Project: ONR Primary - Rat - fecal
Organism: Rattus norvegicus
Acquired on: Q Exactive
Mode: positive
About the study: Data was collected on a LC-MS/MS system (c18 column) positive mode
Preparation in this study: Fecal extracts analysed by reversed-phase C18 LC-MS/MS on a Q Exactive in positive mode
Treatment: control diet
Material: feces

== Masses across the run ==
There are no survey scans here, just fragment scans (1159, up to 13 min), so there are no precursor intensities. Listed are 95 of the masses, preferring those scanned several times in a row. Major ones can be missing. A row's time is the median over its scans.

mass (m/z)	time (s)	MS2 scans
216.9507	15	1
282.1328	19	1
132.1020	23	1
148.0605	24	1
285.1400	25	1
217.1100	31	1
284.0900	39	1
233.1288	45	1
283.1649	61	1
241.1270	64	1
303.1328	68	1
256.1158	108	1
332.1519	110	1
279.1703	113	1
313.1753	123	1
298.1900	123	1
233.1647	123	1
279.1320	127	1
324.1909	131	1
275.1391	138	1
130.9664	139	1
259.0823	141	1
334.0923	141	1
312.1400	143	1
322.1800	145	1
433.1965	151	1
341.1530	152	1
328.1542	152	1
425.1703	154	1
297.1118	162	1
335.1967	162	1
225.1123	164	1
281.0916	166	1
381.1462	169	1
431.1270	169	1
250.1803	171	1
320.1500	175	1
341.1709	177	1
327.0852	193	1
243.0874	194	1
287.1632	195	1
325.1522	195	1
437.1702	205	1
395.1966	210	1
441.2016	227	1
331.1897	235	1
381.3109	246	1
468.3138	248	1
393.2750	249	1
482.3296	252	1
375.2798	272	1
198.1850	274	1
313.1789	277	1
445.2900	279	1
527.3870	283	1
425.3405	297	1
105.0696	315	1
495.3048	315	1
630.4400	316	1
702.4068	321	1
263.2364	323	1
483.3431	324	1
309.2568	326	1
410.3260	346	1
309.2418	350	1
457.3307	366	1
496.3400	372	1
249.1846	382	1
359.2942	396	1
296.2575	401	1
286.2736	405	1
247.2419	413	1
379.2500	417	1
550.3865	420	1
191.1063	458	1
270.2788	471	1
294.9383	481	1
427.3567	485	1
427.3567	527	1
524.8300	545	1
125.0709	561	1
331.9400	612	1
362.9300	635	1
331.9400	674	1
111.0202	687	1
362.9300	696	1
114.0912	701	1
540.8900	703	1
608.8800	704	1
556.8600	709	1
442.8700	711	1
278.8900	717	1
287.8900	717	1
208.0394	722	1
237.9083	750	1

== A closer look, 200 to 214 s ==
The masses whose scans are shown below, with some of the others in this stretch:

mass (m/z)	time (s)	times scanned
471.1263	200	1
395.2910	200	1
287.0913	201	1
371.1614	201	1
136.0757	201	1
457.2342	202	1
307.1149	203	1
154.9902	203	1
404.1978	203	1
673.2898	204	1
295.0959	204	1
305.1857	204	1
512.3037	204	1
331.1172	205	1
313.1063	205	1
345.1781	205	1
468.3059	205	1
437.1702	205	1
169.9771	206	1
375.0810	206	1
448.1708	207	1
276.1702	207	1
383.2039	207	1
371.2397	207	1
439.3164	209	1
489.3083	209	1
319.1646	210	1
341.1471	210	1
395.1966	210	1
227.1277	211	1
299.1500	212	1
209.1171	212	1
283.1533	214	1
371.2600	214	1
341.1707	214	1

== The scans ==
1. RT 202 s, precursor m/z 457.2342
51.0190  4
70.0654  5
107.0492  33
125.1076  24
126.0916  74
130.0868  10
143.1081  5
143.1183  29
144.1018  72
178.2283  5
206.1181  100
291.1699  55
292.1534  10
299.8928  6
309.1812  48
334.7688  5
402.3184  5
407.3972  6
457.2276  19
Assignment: Ion formula probably C25H33N2O6+. (p = 0.50).
Peak formulas, by exact mass:
70.0654 C4H8N+
107.0492 C7H7O+
125.1076 C7H13N2+
126.0916 C7H12NO+
130.0868 C6H12NO2+
143.1183 C7H15N2O+
144.1018 C7H14NO2+
206.1181 C12H16NO2+
291.1699 C16H23N2O3+ (C9H10O3 lost)
292.1534 C16H22NO4+ (C9H11NO2 lost)
309.1812 C16H25N2O4+ (C9H8O2 lost)
Possible structures for C25H32N2O6 [M+H]+ (probability):
O=C(O)CCCN(CCCNC(=O)CCc1ccc(O)cc1)C(=O)CCc1ccc(O)cc1 (in silico) (0.12)
none of these (0.88)

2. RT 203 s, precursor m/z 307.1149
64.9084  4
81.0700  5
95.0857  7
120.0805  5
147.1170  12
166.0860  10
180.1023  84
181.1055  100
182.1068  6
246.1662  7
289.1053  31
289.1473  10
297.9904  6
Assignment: Ion formula probably C14H20NaO6+. This scan alone may not settle the call.

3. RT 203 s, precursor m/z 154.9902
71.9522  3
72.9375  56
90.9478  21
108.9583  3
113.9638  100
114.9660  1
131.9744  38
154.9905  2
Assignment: Reads as inorganic or metal-containing ion. (p = 0.80)

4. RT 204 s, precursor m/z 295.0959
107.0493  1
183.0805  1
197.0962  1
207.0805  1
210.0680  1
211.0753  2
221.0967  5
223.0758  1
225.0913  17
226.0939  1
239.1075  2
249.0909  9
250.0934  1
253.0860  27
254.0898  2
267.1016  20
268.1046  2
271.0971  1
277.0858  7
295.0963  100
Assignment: The ion is C18H15O4+. (p = 1.00).
Peak formulas, by exact mass:
183.0805 C13H11O+ (C5H4O3 lost)
207.0805 C15H11O+ (C3H4O3 lost)
211.0753 C14H11O2+ (C4H4O2 lost)
221.0967 C16H13O+ (C2H2O3 lost)
225.0913 C15H13O2+ (C3H2O2 lost)
239.1075 C16H15O2+ (C2O2 lost)
249.0909 C17H13O2+ (CH2O2 lost)
253.0860 C16H13O3+ (C2H2O lost)
267.1016 C17H15O3+ (CO lost)
277.0858 C18H13O3+ (H2O lost)
295.0963 precursor

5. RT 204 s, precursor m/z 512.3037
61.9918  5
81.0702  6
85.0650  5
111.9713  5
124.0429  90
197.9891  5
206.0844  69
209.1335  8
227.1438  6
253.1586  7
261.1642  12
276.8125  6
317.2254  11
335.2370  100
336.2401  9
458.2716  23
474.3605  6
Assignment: Ion C27H46NO6S+, likely [M+H]+ of C27H45NO6S; structure open. (p = 0.87).
Peak formulas, by exact mass:
81.0702 C6H9+
85.0650 C5H9O+
124.0429 C3H10NO2S+
206.0844 C8H16NO3S+
209.1335 C16H17+
227.1438 C16H19O+
253.1586 C18H21O+
261.1642 C20H21+
317.2254 C24H29+
335.2370 C24H31O+
458.2716 C27H40NO3S+ (3 H2O lost)
Possible structures for C27H45NO6S [M+H]+ (probability):
CC(CCC(=O)NCCS(C)(=O)=O)C1CCC2C3C(=O)CC4CC(O)CCC4(C)C3CC(O)C12C (in silico) (0.18)
none of these (0.82)

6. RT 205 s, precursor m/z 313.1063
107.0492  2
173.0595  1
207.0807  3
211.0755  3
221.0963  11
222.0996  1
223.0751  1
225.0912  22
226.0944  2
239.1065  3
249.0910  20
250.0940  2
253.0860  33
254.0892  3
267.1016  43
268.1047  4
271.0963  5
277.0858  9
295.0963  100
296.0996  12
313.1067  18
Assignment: Ion C18H17O5+, likely [M+H]+ of C18H16O5; structure open. (p = 0.90).
Peak formulas, by exact mass:
221.0963 C16H13O+ (C2H4O4 lost)
225.0912 C15H13O2+ (C3H4O3 lost)
249.0910 C17H13O2+ (CH2O2 + H2O lost)
253.0860 C16H13O3+ (C2H4O2 lost)
267.1016 C17H15O3+ (CH2O2 lost)
271.0963 C16H15O4+ (C2H2O lost)
277.0858 C18H13O3+ (2 H2O lost)
295.0963 C18H15O4+ (H2O lost)
313.1067 precursor

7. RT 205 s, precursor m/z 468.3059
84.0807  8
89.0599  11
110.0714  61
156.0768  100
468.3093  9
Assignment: Ion formula probably C24H42N3O6+. This scan alone may not settle the call. (p = 0.90).
Peak formulas, by exact mass:
84.0807 C5H10N+
110.0714 C5H8N3+
156.0768 C6H10N3O2+
468.3093 precursor

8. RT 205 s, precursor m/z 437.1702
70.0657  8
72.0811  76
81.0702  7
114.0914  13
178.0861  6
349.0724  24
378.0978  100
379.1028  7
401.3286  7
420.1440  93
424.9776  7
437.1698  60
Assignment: Ion formula probably C24H25N2O6+. (p = 0.82).
Peak formulas, by exact mass:
70.0657 C4H8N+
72.0811 C4H10N+
81.0702 C6H9+
114.0914 C6H12NO+
178.0861 C10H12NO2+
349.0724 C20H13O6+ (C4H12N2 lost)
378.0978 C21H16NO6+ (C3H9N lost)
420.1440 C24H22NO6+ (NH3 lost)
437.1698 precursor

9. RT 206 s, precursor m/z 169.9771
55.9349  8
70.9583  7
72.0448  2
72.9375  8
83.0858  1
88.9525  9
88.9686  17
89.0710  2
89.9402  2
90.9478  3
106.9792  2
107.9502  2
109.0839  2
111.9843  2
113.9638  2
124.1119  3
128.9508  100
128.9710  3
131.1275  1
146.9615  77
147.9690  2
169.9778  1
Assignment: Reads as inorganic or metal-containing ion. (p = 0.80)

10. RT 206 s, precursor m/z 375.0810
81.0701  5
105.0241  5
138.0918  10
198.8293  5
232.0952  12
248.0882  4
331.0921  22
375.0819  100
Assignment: Mass differences fit CO2 to 331.0921. Small ions: 138.0918 C8H12NO+, 81.0701 C6H9+. No confident formula. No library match.

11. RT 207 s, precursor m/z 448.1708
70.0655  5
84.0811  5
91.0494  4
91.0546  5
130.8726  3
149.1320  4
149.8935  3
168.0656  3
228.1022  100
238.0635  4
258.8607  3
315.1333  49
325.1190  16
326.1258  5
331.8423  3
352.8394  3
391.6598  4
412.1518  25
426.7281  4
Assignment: Mass differences fit 2 H2O to 412.1518. Tentative formulas, best first: C21H26N3O8+, score 0.58; C19H31NO9P+, score 0.10. The first would be C21H25N3O8 as [M+H]+. Assuming C21H26N3O8+: assigned ions: 412.1518 C21H22N3O6+, 325.1190 C18H17N2O4+, 315.1333 C17H19N2O4+, 228.1022 C14H14NO2+, 149.1320 C11H17+, 91.0546 C7H7+, 84.0811 C5H10N+, 70.0655 C4H8N+. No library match.

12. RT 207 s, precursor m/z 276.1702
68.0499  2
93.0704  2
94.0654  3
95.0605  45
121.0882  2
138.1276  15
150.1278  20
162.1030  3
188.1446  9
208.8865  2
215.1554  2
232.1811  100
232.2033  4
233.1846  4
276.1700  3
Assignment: The ion is C15H22N3O2+. (p = 0.95).
Peak formulas, by exact mass:
95.0605 C5H7N2+ (C10H15NO2 lost)
138.1276 C9H16N+ (C6H6N2O2 lost)
150.1278 C10H16N+ (C5H6N2O2 lost)
188.1446 C13H18N+ (C2H4N2O2 lost)
232.1811 C14H22N3+ (CO2 lost)
276.1700 precursor
Possible structures for C15H21N3O2 [M+H]+ (probability):
CCCCCc1cccn1C(Cc1cnc[nH]1)C(=O)O (in silico) (0.12)
none of these (0.88)

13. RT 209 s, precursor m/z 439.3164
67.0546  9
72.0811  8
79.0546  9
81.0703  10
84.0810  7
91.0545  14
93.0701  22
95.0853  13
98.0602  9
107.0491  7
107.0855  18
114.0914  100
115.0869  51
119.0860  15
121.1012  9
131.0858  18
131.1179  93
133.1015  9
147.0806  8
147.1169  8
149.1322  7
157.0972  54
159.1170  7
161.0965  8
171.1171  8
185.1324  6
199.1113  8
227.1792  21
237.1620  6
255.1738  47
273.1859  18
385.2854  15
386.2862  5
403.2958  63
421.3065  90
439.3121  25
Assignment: Ion C24H43N2O5+, likely [M+H]+ of C24H42N2O5; structure open. (p = 0.87).
Peak formulas, by exact mass:
67.0546 C5H7+
72.0811 C4H10N+
79.0546 C6H7+
81.0703 C6H9+
84.0810 C5H10N+
91.0545 C7H7+
93.0701 C7H9+
95.0853 C7H11+
98.0602 C5H8NO+
107.0491 C7H7O+
107.0855 C8H11+
114.0914 C6H12NO+
115.0869 C5H11N2O+
119.0860 C9H11+
121.1012 C9H13+
131.0858 C10H11+
131.1179 C6H15N2O+
133.1015 C10H13+
147.0806 C10H11O+
147.1169 C11H15+
149.1322 C11H17+
157.0972 C7H13N2O2+
159.1170 C12H15+
161.0965 C11H13O+
171.1171 C13H15+
185.1324 C14H17+
199.1113 C14H15O+
227.1792 C17H23+
385.2854 C24H37N2O2+ (3 H2O lost)
403.2958 C24H39N2O3+ (2 H2O lost)
421.3065 C24H41N2O4+ (H2O lost)
439.3121 precursor

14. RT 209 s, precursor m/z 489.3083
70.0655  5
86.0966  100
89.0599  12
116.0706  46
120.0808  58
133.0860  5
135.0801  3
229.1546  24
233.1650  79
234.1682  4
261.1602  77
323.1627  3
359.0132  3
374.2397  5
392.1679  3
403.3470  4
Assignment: Ion C26H41N4O5+, likely [M+H]+ of C26H40N4O5; structure open. (p = 0.99).
Peak formulas, by exact mass:
70.0655 C4H8N+
86.0966 C5H12N+
116.0706 C5H10NO2+
120.0808 C8H10N+
229.1546 C11H21N2O3+
233.1650 C14H21N2O+
261.1602 C15H21N2O2+
Possible structures for C26H40N4O5 [M+H]+ (probability):
CCC(C)C(N)C(=O)NC(Cc1ccccc1)C(=O)NC(C(=O)N1CCCC1C(=O)O)C(C)CC (in silico) (0.09)
CCC(C)C(N)C(=O)NC(Cc1ccccc1)C(=O)NC(CC(C)C)C(=O)N1CCCC1C(=O)O (in silico) (0.03)
CCC(C)C(NC(=O)C(Cc1ccccc1)NC(=O)C(N)CC(C)C)C(=O)N1CCCC1C(=O)O (in silico) (0.03)
none of these (0.85)

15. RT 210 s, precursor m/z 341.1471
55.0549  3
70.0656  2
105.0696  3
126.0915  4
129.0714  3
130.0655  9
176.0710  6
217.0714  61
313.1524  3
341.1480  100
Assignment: Ion formula probably C17H22N2NaO4+. This scan alone may not settle the call. (p = 0.73).
Peak formulas, by exact mass:
55.0549 C4H7+
105.0696 C8H9+
126.0915 C7H12NO+
130.0655 C9H8N+
176.0710 C10H10NO2+ (C7H12NNaO2 lost)
217.0714 C10H12NNaO3+•
313.1524 C16H22N2NaO3+ (CO lost)
341.1480 precursor

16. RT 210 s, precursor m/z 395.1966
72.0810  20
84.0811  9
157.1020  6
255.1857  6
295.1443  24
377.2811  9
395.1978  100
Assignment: Small ions: 157.1020 C12H13+, 84.0811 C5H10N+, 72.0810 C4H10N+. Commonly read as 84.0811 (lysine or pipecolate immonium), though other structures fit. No confident formula. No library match.

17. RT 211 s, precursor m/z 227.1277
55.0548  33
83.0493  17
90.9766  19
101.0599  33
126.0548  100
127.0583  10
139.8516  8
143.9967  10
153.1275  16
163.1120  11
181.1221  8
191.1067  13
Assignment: Ion C12H19O4+, likely [M+H]+ of C12H18O4; structure open. (p = 0.75).
Peak formulas, by exact mass:
55.0548 C4H7+ (C8H12O4 lost)
83.0493 C5H7O+ (C7H12O3 lost)
101.0599 C5H9O2+ (C7H10O2 lost)
153.1275 C10H17O+ (C2H2O3 lost)
163.1120 C11H15O+ (CH2O2 + H2O lost)
181.1221 C11H17O2+ (CH2O2 lost)
191.1067 C12H15O2+ (2 H2O lost)

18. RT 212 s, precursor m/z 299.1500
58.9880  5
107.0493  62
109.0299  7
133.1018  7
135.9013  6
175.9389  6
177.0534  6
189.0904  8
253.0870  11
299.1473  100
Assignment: Ion formula probably C15H23O6+. This scan alone may not settle the call. (p = 0.83).
Peak formulas, by exact mass:
107.0493 C7H7O+ (C8H16O5 lost)
133.1018 C10H13+ (C5H10O6 lost)
189.0904 C12H13O2+
299.1473 precursor

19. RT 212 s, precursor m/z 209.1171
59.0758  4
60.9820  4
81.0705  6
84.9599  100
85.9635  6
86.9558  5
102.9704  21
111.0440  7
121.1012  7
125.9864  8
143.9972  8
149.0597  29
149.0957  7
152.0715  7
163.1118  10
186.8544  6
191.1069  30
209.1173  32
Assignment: The ion is C12H17O3+.

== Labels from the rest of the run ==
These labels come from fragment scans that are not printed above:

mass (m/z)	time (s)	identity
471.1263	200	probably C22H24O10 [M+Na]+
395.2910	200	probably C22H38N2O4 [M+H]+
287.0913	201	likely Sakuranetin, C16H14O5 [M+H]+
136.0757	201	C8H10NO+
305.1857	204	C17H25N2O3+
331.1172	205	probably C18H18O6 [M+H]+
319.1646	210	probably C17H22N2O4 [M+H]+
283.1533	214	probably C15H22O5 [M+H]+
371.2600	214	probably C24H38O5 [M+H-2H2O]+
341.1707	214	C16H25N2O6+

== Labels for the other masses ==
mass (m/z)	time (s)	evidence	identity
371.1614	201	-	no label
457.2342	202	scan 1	tentatively C25H33N2O6+
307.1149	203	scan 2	tentatively C14H20NaO6+
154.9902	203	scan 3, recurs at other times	probably an inorganic or metal-containing ion (perhaps background, or a peak's tail)
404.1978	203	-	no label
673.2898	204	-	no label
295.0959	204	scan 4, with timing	probably [M+H-2H2O]+ of the molecule that gives 331.1172 (C18H18O6)
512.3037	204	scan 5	probably C27H45NO6S [M+H]+
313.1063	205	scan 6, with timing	probably [M+H-H2O]+ of the molecule that gives 331.1172 (C18H18O6)
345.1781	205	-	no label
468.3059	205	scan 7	tentatively C24H42N3O6+
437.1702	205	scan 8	tentatively C24H25N2O6+
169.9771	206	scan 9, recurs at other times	probably an inorganic or metal-containing ion (perhaps background, or a peak's tail)
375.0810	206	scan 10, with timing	probably [M+2Na-H]+ of the molecule that gives 331.1172 (C18H18O6)
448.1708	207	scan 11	no label
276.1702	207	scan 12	C15H22N3O2+
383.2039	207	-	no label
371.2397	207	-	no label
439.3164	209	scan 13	probably C24H42N2O5 [M+H]+
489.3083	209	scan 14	probably C26H40N4O5 [M+H]+
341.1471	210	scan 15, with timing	probably [M+Na]+ of the molecule that gives 319.1646 (C17H22N2O4)
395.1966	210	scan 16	no label
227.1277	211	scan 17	probably C12H18O4 [M+H]+
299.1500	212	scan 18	tentatively C15H23O6+
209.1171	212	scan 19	probably C12H17O3+

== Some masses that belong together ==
- At 205 s, 4 masses probably come from one molecule, C18H18O6: 331.1172 [M+H]+, 313.1063 [M+H-H2O]+, 295.0959 [M+H-2H2O]+ and 375.0810 [M+2Na-H]+.
- At 210 s, 2 masses probably come from one molecule, C17H22N2O4: 319.1646 [M+H]+ and 341.1471 [M+Na]+.